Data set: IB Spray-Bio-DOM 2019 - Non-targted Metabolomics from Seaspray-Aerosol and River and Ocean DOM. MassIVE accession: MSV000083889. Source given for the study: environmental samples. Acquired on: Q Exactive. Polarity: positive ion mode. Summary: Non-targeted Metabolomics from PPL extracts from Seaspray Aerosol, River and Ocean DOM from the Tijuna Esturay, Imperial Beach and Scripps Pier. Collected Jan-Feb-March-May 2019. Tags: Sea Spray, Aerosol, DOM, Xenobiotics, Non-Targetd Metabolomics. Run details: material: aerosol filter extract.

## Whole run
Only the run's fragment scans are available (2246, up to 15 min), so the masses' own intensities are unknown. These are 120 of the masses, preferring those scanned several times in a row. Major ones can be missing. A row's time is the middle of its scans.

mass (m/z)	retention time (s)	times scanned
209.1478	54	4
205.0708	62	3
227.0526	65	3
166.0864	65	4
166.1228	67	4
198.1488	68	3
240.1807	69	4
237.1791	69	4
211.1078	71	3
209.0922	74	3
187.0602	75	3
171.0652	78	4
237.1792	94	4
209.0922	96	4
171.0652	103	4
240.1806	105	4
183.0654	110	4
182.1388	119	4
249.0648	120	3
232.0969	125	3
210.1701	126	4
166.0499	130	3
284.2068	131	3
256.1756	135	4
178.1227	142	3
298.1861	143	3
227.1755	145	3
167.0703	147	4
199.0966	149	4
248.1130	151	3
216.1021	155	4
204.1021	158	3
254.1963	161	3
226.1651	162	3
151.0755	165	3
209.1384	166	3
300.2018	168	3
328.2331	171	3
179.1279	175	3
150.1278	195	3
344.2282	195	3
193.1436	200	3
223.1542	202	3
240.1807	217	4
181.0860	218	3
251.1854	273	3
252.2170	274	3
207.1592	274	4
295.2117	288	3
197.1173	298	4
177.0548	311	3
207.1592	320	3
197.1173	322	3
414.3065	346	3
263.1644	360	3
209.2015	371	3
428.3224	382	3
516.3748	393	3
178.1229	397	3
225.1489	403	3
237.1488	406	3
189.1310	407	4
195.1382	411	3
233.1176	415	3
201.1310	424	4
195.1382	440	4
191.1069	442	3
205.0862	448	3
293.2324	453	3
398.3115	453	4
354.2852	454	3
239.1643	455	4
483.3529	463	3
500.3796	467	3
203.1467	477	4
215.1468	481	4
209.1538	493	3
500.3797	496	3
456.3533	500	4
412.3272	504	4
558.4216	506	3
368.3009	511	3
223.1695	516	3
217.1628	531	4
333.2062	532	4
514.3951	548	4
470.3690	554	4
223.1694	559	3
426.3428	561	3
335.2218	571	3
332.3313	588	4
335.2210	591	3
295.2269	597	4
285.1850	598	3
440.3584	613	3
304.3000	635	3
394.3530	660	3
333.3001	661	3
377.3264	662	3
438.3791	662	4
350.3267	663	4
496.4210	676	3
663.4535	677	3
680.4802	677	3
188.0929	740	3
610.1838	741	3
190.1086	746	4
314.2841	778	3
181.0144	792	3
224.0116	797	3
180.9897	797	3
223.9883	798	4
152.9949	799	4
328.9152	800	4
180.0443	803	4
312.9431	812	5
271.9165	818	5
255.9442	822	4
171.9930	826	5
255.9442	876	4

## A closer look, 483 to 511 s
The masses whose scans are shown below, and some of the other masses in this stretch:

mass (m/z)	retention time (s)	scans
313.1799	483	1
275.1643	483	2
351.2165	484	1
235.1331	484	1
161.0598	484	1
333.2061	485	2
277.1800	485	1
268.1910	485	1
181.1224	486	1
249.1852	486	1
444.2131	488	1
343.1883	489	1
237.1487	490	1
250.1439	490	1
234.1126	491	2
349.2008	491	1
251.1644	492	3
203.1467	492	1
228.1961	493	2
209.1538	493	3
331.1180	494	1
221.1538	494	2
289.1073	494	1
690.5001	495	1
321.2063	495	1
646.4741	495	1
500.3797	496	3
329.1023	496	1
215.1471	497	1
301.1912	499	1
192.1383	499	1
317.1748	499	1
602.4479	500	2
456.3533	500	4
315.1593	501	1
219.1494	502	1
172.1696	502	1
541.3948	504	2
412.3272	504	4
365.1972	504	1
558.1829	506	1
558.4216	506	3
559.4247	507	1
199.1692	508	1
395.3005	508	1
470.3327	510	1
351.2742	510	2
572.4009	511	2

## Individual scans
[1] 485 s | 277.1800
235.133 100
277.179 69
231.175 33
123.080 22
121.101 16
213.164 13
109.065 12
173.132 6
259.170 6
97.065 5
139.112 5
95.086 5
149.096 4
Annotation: Ion formula C17H25O3+; adduct and structure open.
Peak formulas, by exact mass: 277.179 = C17H25O3+ (precursor); 259.170 = C17H23O2+ (loss of H2O); 235.133 = C14H19O3+ (loss of C3H6); 231.175 = C16H23O+ (loss of CH2O2); 213.164 = C16H21+ (loss of CH2O2 + H2O); 173.132 = C13H17+; 149.096 = C10H13O+; 139.112 = C9H15O+; 123.080 = C8H11O+; 109.065 = C7H9O+; 97.065 = C6H9O+; 95.086 = C7H11+

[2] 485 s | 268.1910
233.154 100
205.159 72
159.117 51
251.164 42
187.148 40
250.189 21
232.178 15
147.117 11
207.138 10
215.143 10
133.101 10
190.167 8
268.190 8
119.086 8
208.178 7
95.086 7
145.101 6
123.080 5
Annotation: C15H26NO3+; most likely C15H22O3 as [M+NH4]+. No structure assigned.
Peak formulas, by exact mass: 268.190 = C15H26NO3+ (precursor); 251.164 = C15H23O3+ (loss of NH3); 233.154 = C15H21O2+ (loss of H2O + NH3); 215.143 = C15H19O+ (loss of 2 H2O + NH3); 207.138 = C13H19O2+ (loss of C2H7NO); 205.159 = C14H21O+ (loss of CH5NO2); 187.148 = C14H19+; 159.117 = C12H15+; 147.117 = C11H15+; 145.101 = C11H13+; 133.101 = C10H13+; 123.080 = C8H11O+; 119.086 = C9H11+; 95.086 = C7H11+

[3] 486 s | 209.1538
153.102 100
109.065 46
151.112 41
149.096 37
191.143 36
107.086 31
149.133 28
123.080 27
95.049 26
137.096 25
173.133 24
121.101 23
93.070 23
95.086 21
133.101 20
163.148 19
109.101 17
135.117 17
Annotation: C13H21O2+; most likely C13H20O2 as [M+H]+. No structure assigned.
Peak formulas, by exact mass: 191.143 = C13H19O+ (loss of H2O); 173.133 = C13H17+ (loss of 2 H2O); 163.148 = C12H19+ (loss of CH2O2); 151.112 = C10H15O+ (loss of C3H6O); 149.133 = C11H17+ (loss of C2H4O2); 149.096 = C10H13O+ (loss of C3H8O); 137.096 = C9H13O+ (loss of C4H8O); 135.117 = C10H15+ (loss of C3H6O2); 133.101 = C10H13+ (loss of C3H8O2); 123.080 = C8H11O+ (loss of C5H10O); 109.101 = C8H13+; 109.065 = C7H9O+; 107.086 = C8H11+; 95.086 = C7H11+; 95.049 = C6H7O+; 93.070 = C7H9+

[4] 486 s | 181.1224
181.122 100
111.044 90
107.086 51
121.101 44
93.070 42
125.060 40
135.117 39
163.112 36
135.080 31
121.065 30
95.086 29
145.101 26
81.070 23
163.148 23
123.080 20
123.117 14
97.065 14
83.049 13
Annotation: Ion formula C11H17O2+; adduct and structure open.
Peak formulas, by exact mass: 181.122 = C11H17O2+ (precursor); 163.112 = C11H15O+ (loss of H2O); 145.101 = C11H13+ (loss of 2 H2O); 135.117 = C10H15+ (loss of CH2O2); 135.080 = C9H11O+ (loss of C2H6O); 125.060 = C7H9O2+ (loss of C4H8); 123.117 = C9H15+ (loss of C2H2O2); 123.080 = C8H11O+ (loss of C3H6O); 121.065 = C8H9O+ (loss of C3H8O); 111.044 = C6H7O2+ (loss of C5H10); 107.086 = C8H11+ (loss of C3H6O2); 97.065 = C6H9O+ (loss of C5H8O); 95.086 = C7H11+ (loss of C4H6O2); 93.070 = C7H9+ (loss of C4H8O2); 83.049 = C5H7O+ (loss of C6H10O); 81.070 = C6H9+

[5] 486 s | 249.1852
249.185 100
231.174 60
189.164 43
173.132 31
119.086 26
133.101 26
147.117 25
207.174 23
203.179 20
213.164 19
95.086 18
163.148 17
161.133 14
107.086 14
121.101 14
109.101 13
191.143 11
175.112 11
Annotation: Ion formula C16H25O2+; adduct and structure open. Class: Prenol lipids.
Peak formulas, by exact mass: 249.185 = C16H25O2+ (precursor); 231.174 = C16H23O+ (loss of H2O); 213.164 = C16H21+ (loss of 2 H2O); 207.174 = C14H23O+ (loss of C2H2O); 203.179 = C15H23+ (loss of CH2O2); 191.143 = C13H19O+ (loss of C3H6O); 189.164 = C14H21+ (loss of C2H4O2); 175.112 = C12H15O+ (loss of C4H10O); 173.132 = C13H17+ (loss of C3H8O2); 163.148 = C12H19+ (loss of C4H6O2); 161.133 = C12H17+ (loss of C4H8O2); 147.117 = C11H15+; 133.101 = C10H13+; 119.086 = C9H11+; 109.101 = C8H13+; 107.086 = C8H11+; 95.086 = C7H11+

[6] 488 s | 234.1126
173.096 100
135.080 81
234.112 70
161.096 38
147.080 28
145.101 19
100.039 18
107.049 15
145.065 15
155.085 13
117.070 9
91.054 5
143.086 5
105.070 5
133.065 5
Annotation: Level 3: related to the [M+H]+ ion of Metaxalone, Cc1cc(C)cc(OCC2CNC(=O)O2)c1, with +C (+12.0000 Da). 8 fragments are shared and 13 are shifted. That gives C13H15NO3 ([M+H]+). The link is tentative.
Peak formulas, by exact mass: 234.112 = C13H16NO3+ (precursor); 173.096 = C12H13O+ (loss of CH3NO2); 161.096 = C11H13O+ (loss of C2H3NO2); 155.085 = C12H11+ (loss of CH5NO3); 147.080 = C10H11O+ (loss of C3H5NO2); 145.101 = C11H13+ (loss of C2H3NO3); 145.065 = C10H9O+ (loss of C3H7NO2); 143.086 = C11H11+ (loss of C2H5NO3); 135.080 = C9H11O+ (loss of C4H5NO2); 117.070 = C9H9+; 107.049 = C7H7O+; 105.070 = C8H9+; 100.039 = C4H6NO2+; 91.054 = C7H7+

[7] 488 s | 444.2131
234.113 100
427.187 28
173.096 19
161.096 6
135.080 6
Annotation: Ion formula C23H30N3O6+; adduct and structure open.
Peak formulas, by exact mass: 427.187 = C23H27N2O6+ (loss of NH3); 234.113 = C13H16NO3+; 173.096 = C12H13O+; 161.096 = C11H13O+; 135.080 = C9H11O+

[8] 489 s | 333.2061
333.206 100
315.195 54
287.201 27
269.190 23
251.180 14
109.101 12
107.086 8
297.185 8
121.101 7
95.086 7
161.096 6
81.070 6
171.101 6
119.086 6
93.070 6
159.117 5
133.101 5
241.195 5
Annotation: C20H29O4+; most likely C20H28O4 as [M+H]+. No structure assigned.
Peak formulas, by exact mass: 333.206 = C20H29O4+ (precursor); 315.195 = C20H27O3+ (loss of H2O); 297.185 = C20H25O2+ (loss of 2 H2O); 287.201 = C19H27O2+ (loss of CH2O2); 269.190 = C19H25O+ (loss of CH2O2 + H2O); 251.180 = C19H23+; 241.195 = C18H25+ (loss of C2H4O4); 171.101 = C9H15O3+; 161.096 = C11H13O+; 159.117 = C12H15+; 133.101 = C10H13+; 119.086 = C9H11+; 109.101 = C8H13+; 107.086 = C8H11+; 95.086 = C7H11+; 93.070 = C7H9+; 81.070 = C6H9+

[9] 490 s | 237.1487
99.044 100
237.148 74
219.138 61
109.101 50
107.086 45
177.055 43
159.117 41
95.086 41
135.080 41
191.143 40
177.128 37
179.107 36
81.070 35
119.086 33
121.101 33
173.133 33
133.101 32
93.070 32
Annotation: Ion formula C14H21O3+; adduct and structure open.
Peak formulas, by exact mass: 237.148 = C14H21O3+ (precursor); 219.138 = C14H19O2+ (loss of H2O); 191.143 = C13H19O+ (loss of CH2O2); 179.107 = C11H15O2+ (loss of C3H6O); 177.128 = C12H17O+ (loss of C2H4O2); 173.133 = C13H17+ (loss of CH2O2 + H2O); 159.117 = C12H15+ (loss of C2H6O3); 135.080 = C9H11O+; 133.101 = C10H13+; 119.086 = C9H11+; 109.101 = C8H13+; 107.086 = C8H11+; 99.044 = C5H7O2+; 95.086 = C7H11+; 93.070 = C7H9+; 81.070 = C6H9+

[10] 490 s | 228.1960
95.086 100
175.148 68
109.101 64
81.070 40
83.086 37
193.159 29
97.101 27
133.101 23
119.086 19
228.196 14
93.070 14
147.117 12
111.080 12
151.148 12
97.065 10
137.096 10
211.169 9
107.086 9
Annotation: Ion formula C13H26NO2+; adduct and structure open.
Peak formulas, by exact mass: 228.196 = C13H26NO2+ (precursor); 211.169 = C13H23O2+ (loss of NH3); 193.159 = C13H21O+ (loss of H2O + NH3); 175.148 = C13H19+ (loss of 2 H2O + NH3); 151.148 = C11H19+ (loss of C2H7NO2); 147.117 = C11H15+; 133.101 = C10H13+; 119.086 = C9H11+; 111.080 = C7H11O+; 109.101 = C8H13+; 107.086 = C8H11+; 97.101 = C7H13+; 97.065 = C6H9O+; 95.086 = C7H11+; 93.070 = C7H9+; 83.086 = C6H11+; 81.070 = C6H9+

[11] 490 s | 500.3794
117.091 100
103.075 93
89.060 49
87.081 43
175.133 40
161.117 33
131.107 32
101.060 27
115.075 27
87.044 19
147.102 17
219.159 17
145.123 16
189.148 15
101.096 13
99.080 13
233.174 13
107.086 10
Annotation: C24H54NO9+; most likely C24H50O9 as [M+NH4]+. No structure assigned. Class: Organooxygen compounds.
Peak formulas, by exact mass: 233.174 = C12H25O4+; 219.159 = C11H23O4+; 189.148 = C10H21O3+; 175.133 = C9H19O3+; 161.117 = C8H17O3+; 147.102 = C7H15O3+; 145.123 = C8H17O2+; 131.107 = C7H15O2+; 117.091 = C6H13O2+; 115.075 = C6H11O2+; 107.086 = C8H11+; 103.075 = C5H11O2+; 101.096 = C6H13O+; 101.060 = C5H9O2+; 99.080 = C6H11O+; 89.060 = C4H9O2+; 87.081 = C5H11O+; 87.044 = C4H7O2+

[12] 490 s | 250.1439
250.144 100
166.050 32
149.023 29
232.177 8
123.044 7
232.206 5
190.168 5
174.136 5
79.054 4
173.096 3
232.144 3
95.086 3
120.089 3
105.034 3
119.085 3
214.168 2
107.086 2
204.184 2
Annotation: Ion formula C14H20NO3+; adduct and structure open. Class: Benzene and substituted derivatives.
Peak formulas, by exact mass: 250.144 = C14H20NO3+ (precursor); 173.096 = C12H13O+ (loss of C2H7NO2); 166.050 = C8H8NO3+ (loss of C6H12); 149.023 = C8H5O3+; 123.044 = C7H7O2+; 119.085 = C9H11+; 107.086 = C8H11+; 105.034 = C7H5O+; 95.086 = C7H11+; 79.054 = C6H7+

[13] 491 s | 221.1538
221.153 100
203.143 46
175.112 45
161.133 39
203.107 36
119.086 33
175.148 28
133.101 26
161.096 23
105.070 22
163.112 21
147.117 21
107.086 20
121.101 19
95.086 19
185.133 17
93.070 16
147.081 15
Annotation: Ion formula C14H21O2+; adduct and structure open.
Peak formulas, by exact mass: 221.153 = C14H21O2+ (precursor); 203.143 = C14H19O+ (loss of H2O); 185.133 = C14H17+ (loss of 2 H2O); 175.148 = C13H19+ (loss of CH2O2); 175.112 = C12H15O+ (loss of C2H6O); 163.112 = C11H15O+ (loss of C3H6O); 161.133 = C12H17+ (loss of C2H4O2); 161.096 = C11H13O+ (loss of C3H8O); 147.117 = C11H15+ (loss of C3H6O2); 147.081 = C10H11O+ (loss of C4H10O); 133.101 = C10H13+ (loss of C4H8O2); 119.086 = C9H11+; 107.086 = C8H11+; 105.070 = C8H9+; 95.086 = C7H11+; 93.070 = C7H9+

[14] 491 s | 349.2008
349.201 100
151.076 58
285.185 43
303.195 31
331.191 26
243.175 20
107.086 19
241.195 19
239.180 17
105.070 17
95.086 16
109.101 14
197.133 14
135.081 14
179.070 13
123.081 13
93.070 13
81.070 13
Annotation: Ion formula C20H29O5+; adduct and structure open.
Peak formulas, by exact mass: 349.201 = C20H29O5+ (precursor); 331.191 = C20H27O4+ (loss of H2O); 303.195 = C19H27O3+ (loss of CH2O2); 285.185 = C19H25O2+ (loss of CH2O2 + H2O); 243.175 = C17H23O+; 241.195 = C18H25+; 239.180 = C18H23+; 197.133 = C15H17+; 179.070 = C10H11O3+; 151.076 = C9H11O2+; 135.081 = C9H11O+; 123.081 = C8H11O+; 109.101 = C8H13+; 107.086 = C8H11+; 105.070 = C8H9+; 95.086 = C7H11+; 93.070 = C7H9+; 81.070 = C6H9+

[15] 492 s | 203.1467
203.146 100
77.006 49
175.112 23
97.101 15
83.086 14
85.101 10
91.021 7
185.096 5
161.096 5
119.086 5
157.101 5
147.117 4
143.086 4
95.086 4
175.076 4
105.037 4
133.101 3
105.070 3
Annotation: C11H23OS+; most likely C11H22OS as [M+H]+. No structure assigned.
Peak formulas, by exact mass: 203.146 = C11H23OS+ (precursor); 105.037 = C4H9OS+ (loss of C7H14); 97.101 = C7H13+; 95.086 = C7H11+; 91.021 = C3H7OS+; 85.101 = C6H13+; 83.086 = C6H11+; 77.006 = C2H5OS+

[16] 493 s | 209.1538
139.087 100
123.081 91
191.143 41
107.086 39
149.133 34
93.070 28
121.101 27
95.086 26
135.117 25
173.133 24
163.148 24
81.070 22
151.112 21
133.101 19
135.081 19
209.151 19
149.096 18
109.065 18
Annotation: Ion formula C13H21O2+; adduct and structure open.
Peak formulas, by exact mass: 209.151 = C13H21O2+ (precursor); 191.143 = C13H19O+ (loss of H2O); 173.133 = C13H17+ (loss of 2 H2O); 163.148 = C12H19+ (loss of CH2O2); 151.112 = C10H15O+ (loss of C3H6O); 149.133 = C11H17+ (loss of C2H4O2); 149.096 = C10H13O+ (loss of C3H8O); 135.117 = C10H15+ (loss of C3H6O2); 135.081 = C9H11O+ (loss of C4H10O); 133.101 = C10H13+ (loss of C3H8O2); 123.081 = C8H11O+ (loss of C5H10O); 109.065 = C7H9O+; 107.086 = C8H11+; 95.086 = C7H11+; 93.070 = C7H9+; 81.070 = C6H9+
Chance of each structure for C13H20O2 [M+H]+: CC(=O)C=CC12OC1(C)CCCC2(C)C (0.11); 3,3,5-trimethyl-4-[(E)-3-oxobut-1-enyl]cyclohexan-1-one, CC(=O)C=CC1C(C)CC(=O)CC1(C)C (0.03); other (0.86)

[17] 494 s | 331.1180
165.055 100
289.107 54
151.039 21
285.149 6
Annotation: C18H19O6+; most likely C18H18O6 as [M+H]+. No structure assigned.
Peak formulas, by exact mass: 289.107 = C16H17O5+ (loss of C2H2O); 165.055 = C9H9O3+; 151.039 = C8H7O3+

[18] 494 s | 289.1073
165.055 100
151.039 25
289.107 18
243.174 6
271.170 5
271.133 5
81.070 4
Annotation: Ion formula C16H17O5+; adduct and structure open.
Peak formulas, by exact mass: 289.107 = C16H17O5+ (precursor); 165.055 = C9H9O3+; 151.039 = C8H7O3+; 81.070 = C6H9+

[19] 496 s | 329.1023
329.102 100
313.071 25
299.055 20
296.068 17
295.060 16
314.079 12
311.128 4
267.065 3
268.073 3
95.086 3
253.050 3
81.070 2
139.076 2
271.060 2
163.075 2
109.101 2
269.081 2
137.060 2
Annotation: C18H17O6+; most likely C18H16O6 as [M+H]+. No structure assigned.
Peak formulas, by exact mass: 329.102 = C18H17O6+ (precursor); 314.079 = C17H14O6+•; 313.071 = C17H13O6+ (loss of CH4); 299.055 = C16H11O6+ (loss of C2H6); 296.068 = C17H12O5+•; 295.060 = C17H11O5+; 271.060 = C15H11O5+ (loss of C3H6O); 269.081 = C16H13O4+ (loss of C2H4O2); 268.073 = C16H12O4+•; 267.065 = C16H11O4+ (loss of C2H6O2); 253.050 = C15H9O4+ (loss of C3H8O2); 163.075 = C10H11O2+; 139.076 = C8H11O2+; 137.060 = C8H9O2+; 95.086 = C7H11+; 81.070 = C6H9+

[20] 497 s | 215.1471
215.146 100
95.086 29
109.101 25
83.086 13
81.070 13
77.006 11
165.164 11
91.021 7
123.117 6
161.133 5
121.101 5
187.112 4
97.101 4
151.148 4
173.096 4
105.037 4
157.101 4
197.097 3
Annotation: C12H23OS+; most likely C12H22OS as [M+H]+. No structure assigned.
Peak formulas, by exact mass: 215.146 = C12H23OS+ (precursor); 165.164 = C12H21+ (loss of H2OS); 161.133 = C12H17+; 151.148 = C11H19+ (loss of CH4OS); 123.117 = C9H15+ (loss of C3H8OS); 109.101 = C8H13+; 105.037 = C4H9OS+; 97.101 = C7H13+; 95.086 = C7H11+; 91.021 = C3H7OS+; 83.086 = C6H11+; 81.070 = C6H9+; 77.006 = C2H5OS+

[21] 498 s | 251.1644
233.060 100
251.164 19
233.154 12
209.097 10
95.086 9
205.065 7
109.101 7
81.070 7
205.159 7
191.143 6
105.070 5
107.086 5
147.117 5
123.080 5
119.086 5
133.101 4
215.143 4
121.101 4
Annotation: Ion formula C15H23O3+; adduct and structure open. Some main peaks are unassigned, so the spectrum may be mixed.

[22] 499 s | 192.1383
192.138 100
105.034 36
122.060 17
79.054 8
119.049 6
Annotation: C12H18NO+; most likely C12H17NO as [M+H]+. No structure assigned. Class: Benzene and substituted derivatives.
Peak formulas, by exact mass: 192.138 = C12H18NO+ (precursor); 122.060 = C7H8NO+ (loss of C5H10); 119.049 = C8H7O+ (loss of C4H11N); 105.034 = C7H5O+ (loss of C5H13N); 79.054 = C6H7+
Chance of each structure for C12H17NO [M+H]+: N-pentylbenzamide, CCCCCNC(=O)c1ccccc1 (0.15); other (0.85)

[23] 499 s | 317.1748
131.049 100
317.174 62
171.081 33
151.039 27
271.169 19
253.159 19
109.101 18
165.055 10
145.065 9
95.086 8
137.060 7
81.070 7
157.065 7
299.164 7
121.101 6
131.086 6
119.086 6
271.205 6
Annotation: C19H25O4+; most likely C19H24O4 as [M+H]+. No structure assigned.
Peak formulas, by exact mass: 317.174 = C19H25O4+ (precursor); 299.164 = C19H23O3+ (loss of H2O); 271.169 = C18H23O2+ (loss of CH2O2); 253.159 = C18H21O+ (loss of CH2O2 + H2O); 171.081 = C12H11O+; 165.055 = C9H9O3+; 157.065 = C11H9O+; 151.039 = C8H7O3+; 145.065 = C10H9O+; 137.060 = C8H9O2+; 131.086 = C10H11+; 131.049 = C9H7O+; 119.086 = C9H11+; 109.101 = C8H13+; 95.086 = C7H11+; 81.070 = C6H9+

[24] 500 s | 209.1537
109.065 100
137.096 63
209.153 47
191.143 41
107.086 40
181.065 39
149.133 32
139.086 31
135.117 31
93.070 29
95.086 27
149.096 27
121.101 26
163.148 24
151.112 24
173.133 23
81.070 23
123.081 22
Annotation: Ion formula C13H21O2+; adduct and structure open.
Peak formulas, by exact mass: 209.153 = C13H21O2+ (precursor); 191.143 = C13H19O+ (loss of H2O); 173.133 = C13H17+ (loss of 2 H2O); 163.148 = C12H19+ (loss of CH2O2); 151.112 = C10H15O+ (loss of C3H6O); 149.133 = C11H17+ (loss of C2H4O2); 149.096 = C10H13O+ (loss of C3H8O); 137.096 = C9H13O+ (loss of C4H8O); 135.117 = C10H15+ (loss of C3H6O2); 123.081 = C8H11O+ (loss of C5H10O); 109.065 = C7H9O+; 107.086 = C8H11+; 95.086 = C7H11+; 93.070 = C7H9+; 81.070 = C6H9+

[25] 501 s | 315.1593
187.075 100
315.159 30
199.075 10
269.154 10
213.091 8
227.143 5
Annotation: Ion formula C19H23O4+; adduct and structure open. Class: Prenol lipids.
Peak formulas, by exact mass: 315.159 = C19H23O4+ (precursor); 269.154 = C18H21O2+ (loss of CH2O2); 227.143 = C16H19O+ (loss of C3H4O3); 213.091 = C14H13O2+; 199.075 = C13H11O2+; 187.075 = C12H11O2+

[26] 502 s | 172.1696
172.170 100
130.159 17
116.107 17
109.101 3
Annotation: C10H22NO+; most likely C10H21NO as [M+H]+. No structure assigned. Class: Carboxylic acids and derivatives.
Peak formulas, by exact mass: 172.170 = C10H22NO+ (precursor); 130.159 = C8H20N+ (loss of C2H2O); 116.107 = C6H14NO+ (loss of C4H8); 109.101 = C8H13+
Chance of each structure for C10H21NO [M+H]+: N,N-Dibutylacetamide, CCCCN(CCCC)C(C)=O (0.17); other (0.83)

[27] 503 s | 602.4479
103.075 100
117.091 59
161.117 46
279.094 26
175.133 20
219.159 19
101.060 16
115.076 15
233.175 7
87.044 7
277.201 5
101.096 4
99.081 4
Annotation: C29H64NO11+; most likely C29H60O11 as [M+NH4]+. No structure assigned.
Peak formulas, by exact mass: 277.201 = C14H29O5+; 233.175 = C12H25O4+; 219.159 = C11H23O4+; 175.133 = C9H19O3+; 161.117 = C8H17O3+; 117.091 = C6H13O2+; 115.076 = C6H11O2+; 103.075 = C5H11O2+; 101.096 = C6H13O+; 101.060 = C5H9O2+; 99.081 = C6H11O+; 87.044 = C4H7O2+

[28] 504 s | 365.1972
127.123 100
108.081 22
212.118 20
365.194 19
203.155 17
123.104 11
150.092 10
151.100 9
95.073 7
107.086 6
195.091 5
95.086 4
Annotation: C21H25N4O2+ fits the precursor's mass; [M+H]+ of C21H24N4O2. Structure not assigned.
Peak formulas, by exact mass: 365.194 = C21H25N4O2+ (precursor); 212.118 = C13H14N3+; 203.155 = C13H19N2+; 150.092 = C9H12NO+; 127.123 = C7H15N2+; 108.081 = C7H10N+; 107.086 = C8H11+; 95.086 = C7H11+

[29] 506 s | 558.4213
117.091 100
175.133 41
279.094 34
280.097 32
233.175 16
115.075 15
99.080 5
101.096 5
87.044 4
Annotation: [M+NH4]+ of C27H56O10; probably PPG (9), CC(O)COC(C)COC(C)COC(C)COC(C)COC(C)COC(C)COC(C)COC(C)CO or a near isomer. Class: Organooxygen compounds.
Peak formulas, by exact mass: 233.175 = C12H25O4+; 175.133 = C9H19O3+; 117.091 = C6H13O2+; 115.075 = C6H11O2+; 101.096 = C6H13O+; 99.080 = C6H11O+; 87.044 = C4H7O2+
Chance of each structure for C27H56O10 [M+NH4]+: PPG (9), CC(O)COC(C)COC(C)COC(C)COC(C)COC(C)COC(C)COC(C)COC(C)CO (0.40); other (0.60)

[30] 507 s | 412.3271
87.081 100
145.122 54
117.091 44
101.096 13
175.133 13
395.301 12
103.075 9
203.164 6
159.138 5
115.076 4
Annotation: C20H46NO7+; most likely C20H42O7 as [M+NH4]+. No structure assigned. Class: Organooxygen compounds.
Peak formulas, by exact mass: 395.301 = C20H43O7+ (loss of NH3); 203.164 = C11H23O3+; 175.133 = C9H19O3+; 159.138 = C9H19O2+; 145.122 = C8H17O2+; 117.091 = C6H13O2+; 115.076 = C6H11O2+; 103.075 = C5H11O2+; 101.096 = C6H13O+; 87.081 = C5H11O+

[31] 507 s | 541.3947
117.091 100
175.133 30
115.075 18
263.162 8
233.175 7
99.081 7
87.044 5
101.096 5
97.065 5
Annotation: Comes out with scan 29, and the two masses fit one molecule, C27H56O10, as [M+NH4]+ there and [M+H]+ here. Tentatively PPG (9), CC(O)COC(C)COC(C)COC(C)COC(C)COC(C)COC(C)COC(C)COC(C)CO (C27H56O10, [M+H]+). Class: Organooxygen compounds.
Peak formulas, by exact mass: 233.175 = C12H25O4+; 175.133 = C9H19O3+; 117.091 = C6H13O2+; 115.075 = C6H11O2+; 101.096 = C6H13O+; 99.081 = C6H11O+; 97.065 = C6H9O+; 87.044 = C4H7O2+
Chance of each structure for C27H56O10 [M+H]+: PPG (9), CC(O)COC(C)COC(C)COC(C)COC(C)COC(C)COC(C)COC(C)COC(C)CO (0.65); other (0.35)

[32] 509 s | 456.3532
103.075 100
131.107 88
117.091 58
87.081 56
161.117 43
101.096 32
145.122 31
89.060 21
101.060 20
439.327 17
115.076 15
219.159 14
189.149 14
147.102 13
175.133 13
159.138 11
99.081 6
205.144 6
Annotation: C22H50NO8+; most likely C22H46O8 as [M+NH4]+. No structure assigned. Class: Organooxygen compounds.
Peak formulas, by exact mass: 439.327 = C22H47O8+ (loss of NH3); 219.159 = C11H23O4+; 205.144 = C10H21O4+; 189.149 = C10H21O3+; 175.133 = C9H19O3+; 161.117 = C8H17O3+; 159.138 = C9H19O2+; 147.102 = C7H15O3+; 145.122 = C8H17O2+; 131.107 = C7H15O2+; 117.091 = C6H13O2+; 115.076 = C6H11O2+; 103.075 = C5H11O2+; 101.096 = C6H13O+; 101.060 = C5H9O2+; 99.081 = C6H11O+; 89.060 = C4H9O2+; 87.081 = C5H11O+

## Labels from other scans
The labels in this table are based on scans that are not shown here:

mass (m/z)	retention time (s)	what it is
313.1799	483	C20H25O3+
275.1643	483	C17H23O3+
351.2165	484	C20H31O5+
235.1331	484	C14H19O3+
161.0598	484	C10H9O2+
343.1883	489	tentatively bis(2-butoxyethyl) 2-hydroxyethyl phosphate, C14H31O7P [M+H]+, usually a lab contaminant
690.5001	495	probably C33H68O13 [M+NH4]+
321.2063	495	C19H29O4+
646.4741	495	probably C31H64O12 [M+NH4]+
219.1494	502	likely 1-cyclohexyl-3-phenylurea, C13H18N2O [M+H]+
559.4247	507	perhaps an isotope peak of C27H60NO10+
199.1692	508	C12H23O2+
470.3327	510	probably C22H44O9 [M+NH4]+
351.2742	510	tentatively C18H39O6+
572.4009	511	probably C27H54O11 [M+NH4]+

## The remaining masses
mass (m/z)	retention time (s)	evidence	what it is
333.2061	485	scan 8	probably C20H28O4 [M+H]+
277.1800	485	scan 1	C17H25O3+
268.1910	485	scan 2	probably C15H22O3 [M+NH4]+
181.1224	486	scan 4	C11H17O2+
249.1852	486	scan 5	C16H25O2+
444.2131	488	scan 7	C23H30N3O6+
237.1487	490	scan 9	C14H21O3+
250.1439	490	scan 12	C14H20NO3+
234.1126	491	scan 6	probably C13H15NO3 [M+H]+
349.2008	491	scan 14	C20H29O5+
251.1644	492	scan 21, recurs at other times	probably C15H23O3+ (the spectrum may be mixed) (perhaps background, or a peak's tail)
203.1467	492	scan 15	probably C11H22OS [M+H]+
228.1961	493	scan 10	C13H26NO2+
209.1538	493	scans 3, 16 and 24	probably C13H20O2 [M+H]+
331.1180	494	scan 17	probably C18H18O6 [M+H]+
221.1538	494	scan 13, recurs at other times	C14H21O2+ (perhaps background, or a peak's tail)
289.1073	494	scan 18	C16H17O5+
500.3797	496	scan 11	probably C24H50O9 [M+NH4]+
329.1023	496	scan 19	probably C18H16O6 [M+H]+
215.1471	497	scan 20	probably C12H22OS [M+H]+
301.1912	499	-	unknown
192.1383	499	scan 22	probably C12H17NO [M+H]+
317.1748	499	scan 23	probably C19H24O4 [M+H]+
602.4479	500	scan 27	probably C29H60O11 [M+NH4]+
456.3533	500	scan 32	probably C22H46O8 [M+NH4]+
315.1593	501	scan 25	C19H23O4+
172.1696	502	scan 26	probably C10H21NO [M+H]+
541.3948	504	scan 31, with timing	probably [M+H]+ of the molecule that gives 558.4216 (likely PPG (9) or an isomer), usually a lab contaminant
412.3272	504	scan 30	probably C20H42O7 [M+NH4]+
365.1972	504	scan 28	probably C21H24N4O2 [M+H]+
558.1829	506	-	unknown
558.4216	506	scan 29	likely PPG (9) or an isomer, C27H56O10 [M+NH4]+, usually a lab contaminant
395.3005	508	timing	probably [M+H]+ of the molecule that gives 412.3272 (C20H42O7)

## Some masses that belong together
- At 504 s, 2 masses probably come from one molecule, C20H42O7: 412.3272 [M+NH4]+ and 395.3005 [M+H]+.
- At 506 s, 2 masses probably come from one molecule, likely PPG (9) or an isomer (C27H56O10), usually a lab contaminant: 558.4216 [M+NH4]+ and 541.3948 [M+H]+.